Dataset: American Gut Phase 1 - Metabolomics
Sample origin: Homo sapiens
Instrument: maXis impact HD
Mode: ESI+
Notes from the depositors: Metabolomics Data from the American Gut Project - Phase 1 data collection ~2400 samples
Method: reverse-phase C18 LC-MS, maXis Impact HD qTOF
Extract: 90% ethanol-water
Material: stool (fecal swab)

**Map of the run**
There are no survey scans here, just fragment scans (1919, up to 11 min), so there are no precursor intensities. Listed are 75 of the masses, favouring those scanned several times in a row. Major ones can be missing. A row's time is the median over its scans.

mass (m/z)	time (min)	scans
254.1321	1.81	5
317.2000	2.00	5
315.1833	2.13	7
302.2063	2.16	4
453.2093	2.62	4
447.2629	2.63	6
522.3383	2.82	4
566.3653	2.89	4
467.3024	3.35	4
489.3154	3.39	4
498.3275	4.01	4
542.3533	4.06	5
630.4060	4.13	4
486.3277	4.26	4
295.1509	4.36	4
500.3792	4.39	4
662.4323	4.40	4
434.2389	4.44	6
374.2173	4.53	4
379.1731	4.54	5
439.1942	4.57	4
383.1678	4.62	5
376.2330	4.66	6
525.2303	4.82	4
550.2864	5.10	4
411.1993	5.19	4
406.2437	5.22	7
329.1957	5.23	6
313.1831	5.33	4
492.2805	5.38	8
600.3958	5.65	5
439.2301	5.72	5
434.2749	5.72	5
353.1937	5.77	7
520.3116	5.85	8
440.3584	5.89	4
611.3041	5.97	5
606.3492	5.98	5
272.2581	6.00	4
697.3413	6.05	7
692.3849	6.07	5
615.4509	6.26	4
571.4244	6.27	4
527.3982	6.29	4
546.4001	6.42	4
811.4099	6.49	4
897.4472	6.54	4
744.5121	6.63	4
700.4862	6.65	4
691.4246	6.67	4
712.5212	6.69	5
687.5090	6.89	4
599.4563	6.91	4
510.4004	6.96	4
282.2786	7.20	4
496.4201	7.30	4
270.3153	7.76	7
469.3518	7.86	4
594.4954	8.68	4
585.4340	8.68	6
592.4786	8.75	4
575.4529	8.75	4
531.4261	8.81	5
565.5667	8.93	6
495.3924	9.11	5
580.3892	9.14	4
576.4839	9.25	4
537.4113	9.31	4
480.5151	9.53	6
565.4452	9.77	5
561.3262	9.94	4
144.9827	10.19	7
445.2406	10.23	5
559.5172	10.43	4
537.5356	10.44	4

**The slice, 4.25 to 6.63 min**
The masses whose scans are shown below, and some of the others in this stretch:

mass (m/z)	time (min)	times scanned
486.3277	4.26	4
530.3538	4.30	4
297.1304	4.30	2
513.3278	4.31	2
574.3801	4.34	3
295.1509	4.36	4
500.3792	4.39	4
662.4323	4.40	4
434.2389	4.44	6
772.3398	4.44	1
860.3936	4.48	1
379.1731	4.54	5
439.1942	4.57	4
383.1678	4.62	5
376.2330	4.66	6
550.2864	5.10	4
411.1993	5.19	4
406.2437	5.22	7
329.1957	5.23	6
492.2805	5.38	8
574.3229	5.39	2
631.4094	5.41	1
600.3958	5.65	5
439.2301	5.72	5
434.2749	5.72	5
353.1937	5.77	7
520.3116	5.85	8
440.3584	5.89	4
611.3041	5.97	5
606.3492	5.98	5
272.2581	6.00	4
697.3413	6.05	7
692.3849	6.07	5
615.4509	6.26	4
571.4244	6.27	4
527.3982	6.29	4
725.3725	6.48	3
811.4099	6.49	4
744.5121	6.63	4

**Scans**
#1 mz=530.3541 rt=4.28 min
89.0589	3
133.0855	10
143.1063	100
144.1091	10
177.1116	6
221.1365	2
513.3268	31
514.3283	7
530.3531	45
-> Likely CCCCCC(=O)OCCOCCOCCOCCOCCOCCOCCOCCOCCO (C24H48O11, [M+NH4]+). Likely class: Fatty Acyls.
Peak formulas, by exact mass:
m/z 530.3531 C24H52NO11+ precursor
m/z 513.3268 C24H49O11+ loss of NH3
m/z 143.1063 C8H15O2+
Candidates for C24H48O11 [M+NH4]+, with the chance of each:
CCCCCC(=O)OCCOCCOCCOCCOCCOCCOCCOCCOCCO (0.72)
none of these (0.28)

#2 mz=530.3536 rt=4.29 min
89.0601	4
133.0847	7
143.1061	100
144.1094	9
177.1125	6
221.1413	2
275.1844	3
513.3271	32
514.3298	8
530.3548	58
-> Likely CCCCCC(=O)OCCOCCOCCOCCOCCOCCOCCOCCOCCO (C24H48O11, [M+NH4]+). Likely class: Fatty Acyls.
Peak formulas, by exact mass:
m/z 530.3548 C24H52NO11+ precursor
m/z 513.3271 C24H49O11+ loss of NH3
m/z 143.1061 C8H15O2+
m/z 89.0601 C4H9O2+
Candidates for C24H48O11 [M+NH4]+, with the chance of each:
CCCCCC(=O)OCCOCCOCCOCCOCCOCCOCCOCCOCCO (0.72)
none of these (0.28)

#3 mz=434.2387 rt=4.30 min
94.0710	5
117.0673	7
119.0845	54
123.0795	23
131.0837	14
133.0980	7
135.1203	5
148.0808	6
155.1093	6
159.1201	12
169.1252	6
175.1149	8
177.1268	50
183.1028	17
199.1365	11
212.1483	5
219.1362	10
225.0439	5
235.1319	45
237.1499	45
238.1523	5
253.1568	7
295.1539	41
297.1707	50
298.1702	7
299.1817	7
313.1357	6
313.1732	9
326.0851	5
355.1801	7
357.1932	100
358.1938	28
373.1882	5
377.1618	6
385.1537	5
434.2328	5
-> Tentative composition C20H36NO9+. This scan alone may not settle the call.
Peak formulas, by exact mass:
m/z 434.2328 C20H36NO9+ precursor
m/z 297.1707 C16H25O5+ loss of C4H11NO4
m/z 253.1568 C18H21O+
m/z 237.1499 C17H19N+•
m/z 235.1319 C14H19O3+
m/z 219.1362 C14H19O2+
m/z 183.1028 C13H13N+•
m/z 177.1268 C12H17O+
m/z 123.0795 C8H11O+
m/z 119.0845 C9H11+

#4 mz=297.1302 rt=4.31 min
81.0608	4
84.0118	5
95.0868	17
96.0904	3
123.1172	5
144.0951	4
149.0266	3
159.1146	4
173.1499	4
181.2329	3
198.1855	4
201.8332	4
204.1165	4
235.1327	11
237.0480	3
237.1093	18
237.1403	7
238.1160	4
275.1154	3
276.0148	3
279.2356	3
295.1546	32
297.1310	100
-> The ion is C13H22NaO6+. This scan alone may not settle the call.

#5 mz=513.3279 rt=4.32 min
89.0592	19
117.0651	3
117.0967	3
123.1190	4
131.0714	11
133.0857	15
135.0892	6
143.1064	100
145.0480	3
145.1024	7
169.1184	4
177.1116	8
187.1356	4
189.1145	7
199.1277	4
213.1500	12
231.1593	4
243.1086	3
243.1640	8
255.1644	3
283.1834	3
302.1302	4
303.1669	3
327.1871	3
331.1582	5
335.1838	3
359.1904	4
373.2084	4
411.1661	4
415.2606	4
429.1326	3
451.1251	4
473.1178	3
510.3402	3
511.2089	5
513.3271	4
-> Elutes with scan 1, and the two masses fit one molecule, C24H48O11, as [M+NH4]+ there and [M+H]+ here. The ion is then C24H49O11+.
Peak formulas, by exact mass:
m/z 513.3271 C24H49O11+ precursor
m/z 331.1582 C12H27O10+ loss of C12H22O
m/z 143.1064 C8H15O2+
m/z 89.0592 C4H9O2+

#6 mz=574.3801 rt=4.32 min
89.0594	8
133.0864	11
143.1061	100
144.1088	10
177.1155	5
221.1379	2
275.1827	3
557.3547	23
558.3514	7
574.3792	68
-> Likely CCCCCC(=O)OCCOCCOCCOCCOCCOCCOCCOCCOCCOCCO (C26H52O12, [M+NH4]+). Likely class: Fatty Acyls.
Peak formulas, by exact mass:
m/z 574.3792 C26H56NO12+ precursor
m/z 557.3547 C26H53O12+ loss of NH3
m/z 143.1061 C8H15O2+
m/z 89.0594 C4H9O2+
Candidates for C26H52O12 [M+NH4]+, with the chance of each:
CCCCCC(=O)OCCOCCOCCOCCOCCOCCOCCOCCOCCOCCO (0.71)
CCC(C)(C)C(=O)OCCOCCOCCOCCOCCOCCOCCOCCOCCOCCO (0.04)
none of these (0.25)

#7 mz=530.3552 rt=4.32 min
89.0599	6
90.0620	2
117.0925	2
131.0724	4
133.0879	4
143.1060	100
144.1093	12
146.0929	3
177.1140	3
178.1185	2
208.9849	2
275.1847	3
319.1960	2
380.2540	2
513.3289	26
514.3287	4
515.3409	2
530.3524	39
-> Tentatively CCCCCC(=O)OCCOCCOCCOCCOCCOCCOCCOCCOCCO (C24H48O11, [M+NH4]+). Likely class: Fatty Acyls.
Peak formulas, by exact mass:
m/z 530.3524 C24H52NO11+ precursor
m/z 513.3289 C24H49O11+ loss of NH3
m/z 143.1060 C8H15O2+
m/z 89.0599 C4H9O2+
Candidates for C24H48O11 [M+NH4]+, with the chance of each:
CCCCCC(=O)OCCOCCOCCOCCOCCOCCOCCOCCOCCO (0.70)
none of these (0.30)

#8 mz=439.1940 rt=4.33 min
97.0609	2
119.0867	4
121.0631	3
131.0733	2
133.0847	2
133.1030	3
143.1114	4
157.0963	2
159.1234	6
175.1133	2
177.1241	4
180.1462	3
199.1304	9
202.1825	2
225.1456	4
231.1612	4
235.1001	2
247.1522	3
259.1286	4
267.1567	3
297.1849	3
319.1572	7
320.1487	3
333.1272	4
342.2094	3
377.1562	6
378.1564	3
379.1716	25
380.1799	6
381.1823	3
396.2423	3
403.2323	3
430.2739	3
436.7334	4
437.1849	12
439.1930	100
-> Tentative composition C20H32NaO9+.

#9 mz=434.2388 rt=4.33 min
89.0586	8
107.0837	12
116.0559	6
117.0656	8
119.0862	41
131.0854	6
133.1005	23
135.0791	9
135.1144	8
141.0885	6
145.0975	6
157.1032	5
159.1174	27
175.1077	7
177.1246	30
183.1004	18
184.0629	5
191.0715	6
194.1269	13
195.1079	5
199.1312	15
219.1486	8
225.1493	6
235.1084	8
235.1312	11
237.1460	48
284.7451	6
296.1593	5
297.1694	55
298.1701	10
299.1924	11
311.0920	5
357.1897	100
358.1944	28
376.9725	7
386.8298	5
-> Tentative composition C20H36NO9+. This scan alone may not settle the call.
Peak formulas, by exact mass:
m/z 357.1897 C18H29O7+ loss of C2H7NO2
m/z 297.1694 C16H25O5+ loss of C4H11NO4
m/z 235.1312 C14H19O3+
m/z 225.1493 C13H21O3+
m/z 183.1004 C10H15O3+
m/z 159.1174 C12H15+
m/z 131.0854 C10H11+
m/z 119.0862 C9H11+
m/z 89.0586 C4H9O2+

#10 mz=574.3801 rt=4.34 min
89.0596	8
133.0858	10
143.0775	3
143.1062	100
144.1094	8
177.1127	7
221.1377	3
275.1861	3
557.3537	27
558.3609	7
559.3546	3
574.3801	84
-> Likely CCCCCC(=O)OCCOCCOCCOCCOCCOCCOCCOCCOCCOCCO (C26H52O12, [M+NH4]+). Likely class: Fatty Acyls.
Peak formulas, by exact mass:
m/z 574.3801 C26H56NO12+ precursor
m/z 557.3537 C26H53O12+ loss of NH3
m/z 143.1062 C8H15O2+
m/z 89.0596 C4H9O2+
Candidates for C26H52O12 [M+NH4]+, with the chance of each:
CCCCCC(=O)OCCOCCOCCOCCOCCOCCOCCOCCOCCOCCO (0.71)
CCC(C)(C)C(=O)OCCOCCOCCOCCOCCOCCOCCOCCOCCOCCO (0.04)
none of these (0.25)

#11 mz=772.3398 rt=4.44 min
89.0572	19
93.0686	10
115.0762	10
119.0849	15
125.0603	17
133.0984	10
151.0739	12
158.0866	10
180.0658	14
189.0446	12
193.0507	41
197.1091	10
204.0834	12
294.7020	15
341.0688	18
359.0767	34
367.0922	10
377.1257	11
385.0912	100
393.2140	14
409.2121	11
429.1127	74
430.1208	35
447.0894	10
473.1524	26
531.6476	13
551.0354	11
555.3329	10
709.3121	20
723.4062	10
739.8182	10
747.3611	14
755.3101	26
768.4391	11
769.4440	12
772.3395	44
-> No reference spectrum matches. No confident formula. Neutral losses: NH3 to 755.3101. Low-mass fragments fit 125.0603 C7H9O2+, 119.0849 C9H11+.

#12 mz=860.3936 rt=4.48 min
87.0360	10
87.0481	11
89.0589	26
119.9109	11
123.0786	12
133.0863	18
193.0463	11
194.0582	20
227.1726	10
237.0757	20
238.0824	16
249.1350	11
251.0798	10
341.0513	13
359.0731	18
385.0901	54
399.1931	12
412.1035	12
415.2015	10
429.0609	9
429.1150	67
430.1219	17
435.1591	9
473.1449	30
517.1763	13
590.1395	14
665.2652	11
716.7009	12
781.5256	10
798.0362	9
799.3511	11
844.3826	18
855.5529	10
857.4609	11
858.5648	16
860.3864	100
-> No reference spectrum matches. No confident formula. Low-mass fragments fit 89.0589 C4H9O2+.

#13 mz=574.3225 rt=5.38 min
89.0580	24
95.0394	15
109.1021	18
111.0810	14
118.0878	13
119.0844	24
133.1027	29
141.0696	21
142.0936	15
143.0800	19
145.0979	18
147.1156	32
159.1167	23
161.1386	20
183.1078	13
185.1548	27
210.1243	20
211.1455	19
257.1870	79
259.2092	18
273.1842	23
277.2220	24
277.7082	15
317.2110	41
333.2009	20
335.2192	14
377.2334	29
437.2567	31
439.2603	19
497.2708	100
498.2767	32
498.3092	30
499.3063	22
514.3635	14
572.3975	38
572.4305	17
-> Tentative composition C28H48NO11+. Another ion of the same compound would help confirm this.

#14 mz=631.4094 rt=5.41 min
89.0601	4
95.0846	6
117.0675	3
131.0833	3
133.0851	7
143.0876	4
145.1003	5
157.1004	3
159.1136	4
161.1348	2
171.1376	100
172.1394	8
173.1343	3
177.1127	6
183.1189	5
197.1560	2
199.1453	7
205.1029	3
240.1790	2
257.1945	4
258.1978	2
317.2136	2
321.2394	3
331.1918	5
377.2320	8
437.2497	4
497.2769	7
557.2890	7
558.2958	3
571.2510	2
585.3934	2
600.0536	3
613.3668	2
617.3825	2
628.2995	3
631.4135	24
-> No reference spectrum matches. No confident formula. Low-mass fragments fit 145.1003 C11H13+, 95.0846 C7H11+.

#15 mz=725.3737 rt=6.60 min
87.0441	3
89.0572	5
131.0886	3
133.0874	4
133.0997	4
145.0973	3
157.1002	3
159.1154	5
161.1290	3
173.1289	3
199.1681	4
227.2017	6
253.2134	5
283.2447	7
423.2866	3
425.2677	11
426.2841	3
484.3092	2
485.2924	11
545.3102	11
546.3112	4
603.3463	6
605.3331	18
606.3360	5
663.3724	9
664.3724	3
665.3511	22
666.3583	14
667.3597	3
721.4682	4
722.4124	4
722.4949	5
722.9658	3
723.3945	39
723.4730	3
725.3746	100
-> Tentative composition C35H58NaO14+. This scan alone may not settle the call.
Peak formulas, by exact mass:
m/z 725.3746 C35H58NaO14+ precursor
m/z 663.3724 C34H56NaO11+ loss of CH2O3
m/z 605.3331 C33H49O10+
m/z 603.3463 C32H52NaO9+ loss of C3H6O5
m/z 545.3102 C29H46NaO8+ loss of C6H12O6
m/z 485.2924 C22H45O11+
m/z 425.2677 C25H38NaO4+
m/z 423.2866 C26H40NaO3+
m/z 253.2134 C14H30NaO2+
m/z 199.1681 C12H23O2+
m/z 157.1002 C12H13+
m/z 87.0441 C4H7O2+

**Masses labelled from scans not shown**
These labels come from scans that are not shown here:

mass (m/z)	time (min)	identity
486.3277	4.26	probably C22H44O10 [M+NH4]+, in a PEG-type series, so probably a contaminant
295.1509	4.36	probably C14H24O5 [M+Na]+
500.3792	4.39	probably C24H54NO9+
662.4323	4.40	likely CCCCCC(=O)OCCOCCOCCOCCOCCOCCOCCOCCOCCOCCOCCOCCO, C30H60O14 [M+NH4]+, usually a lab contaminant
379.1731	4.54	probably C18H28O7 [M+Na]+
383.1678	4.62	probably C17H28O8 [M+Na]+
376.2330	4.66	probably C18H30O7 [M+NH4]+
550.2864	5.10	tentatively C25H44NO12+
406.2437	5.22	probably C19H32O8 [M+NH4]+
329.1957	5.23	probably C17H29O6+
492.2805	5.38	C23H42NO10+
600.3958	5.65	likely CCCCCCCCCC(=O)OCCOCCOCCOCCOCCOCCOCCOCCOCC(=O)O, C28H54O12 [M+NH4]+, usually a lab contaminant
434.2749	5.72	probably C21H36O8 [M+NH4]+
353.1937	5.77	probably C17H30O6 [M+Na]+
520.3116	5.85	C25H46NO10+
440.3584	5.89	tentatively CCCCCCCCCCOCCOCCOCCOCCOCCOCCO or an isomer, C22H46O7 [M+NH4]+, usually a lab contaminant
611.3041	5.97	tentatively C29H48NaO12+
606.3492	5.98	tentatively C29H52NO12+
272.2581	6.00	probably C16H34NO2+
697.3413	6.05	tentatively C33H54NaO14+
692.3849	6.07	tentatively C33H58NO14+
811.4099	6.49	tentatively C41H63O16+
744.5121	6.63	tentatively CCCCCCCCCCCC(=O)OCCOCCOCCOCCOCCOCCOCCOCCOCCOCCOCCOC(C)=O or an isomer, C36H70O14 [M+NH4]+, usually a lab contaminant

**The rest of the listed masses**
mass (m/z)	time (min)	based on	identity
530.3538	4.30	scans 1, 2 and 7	likely CCCCCC(=O)OCCOCCOCCOCCOCCOCCOCCOCCOCCO, C24H48O11 [M+NH4]+, usually a lab contaminant
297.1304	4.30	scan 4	probably C13H22NaO6+
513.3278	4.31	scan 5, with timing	probably [M+H]+ of the molecule that gives 530.3538 (likely CCCCCC(=O)OCCOCCOCCOCCOCCOCCOCCOCCOCCO), usually a lab contaminant
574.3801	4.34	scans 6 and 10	likely CCCCCC(=O)OCCOCCOCCOCCOCCOCCOCCOCCOCCOCCO, C26H52O12 [M+NH4]+, usually a lab contaminant
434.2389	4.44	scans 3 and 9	tentatively C20H36NO9+
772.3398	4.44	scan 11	unlabelled
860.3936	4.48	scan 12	unlabelled
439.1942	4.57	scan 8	tentatively C20H32NaO9+
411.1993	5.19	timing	probably [M+Na]+ of the molecule that gives 406.2437 (C19H32O8)
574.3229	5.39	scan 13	tentatively C28H48NO11+
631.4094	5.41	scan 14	unlabelled
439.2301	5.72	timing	probably [M+Na]+ of the molecule that gives 434.2749 (C21H36O8)
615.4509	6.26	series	probably a PEG-type polymer or detergent, in a series with steps of C2H4O
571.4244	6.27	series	probably a PEG-type polymer or detergent, in a series with steps of C2H4O
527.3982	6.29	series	probably a PEG-type polymer or detergent, in a series with steps of C2H4O
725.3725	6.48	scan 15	tentatively C35H58NaO14+

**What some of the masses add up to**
- At 4.30 min, 2 masses probably come from one molecule, likely CCCCCC(=O)OCCOCCOCCOCCOCCOCCOCCOCCOCCO (C24H48O11), usually a lab contaminant: 530.3538 [M+NH4]+ and 513.3278 [M+H]+.
- At 5.22 min, 2 masses probably come from one molecule, C19H32O8: 406.2437 [M+NH4]+ and 411.1993 [M+Na]+.
- At 5.72 min, 2 masses probably come from one molecule, C21H36O8: 434.2749 [M+NH4]+ and 439.2301 [M+Na]+.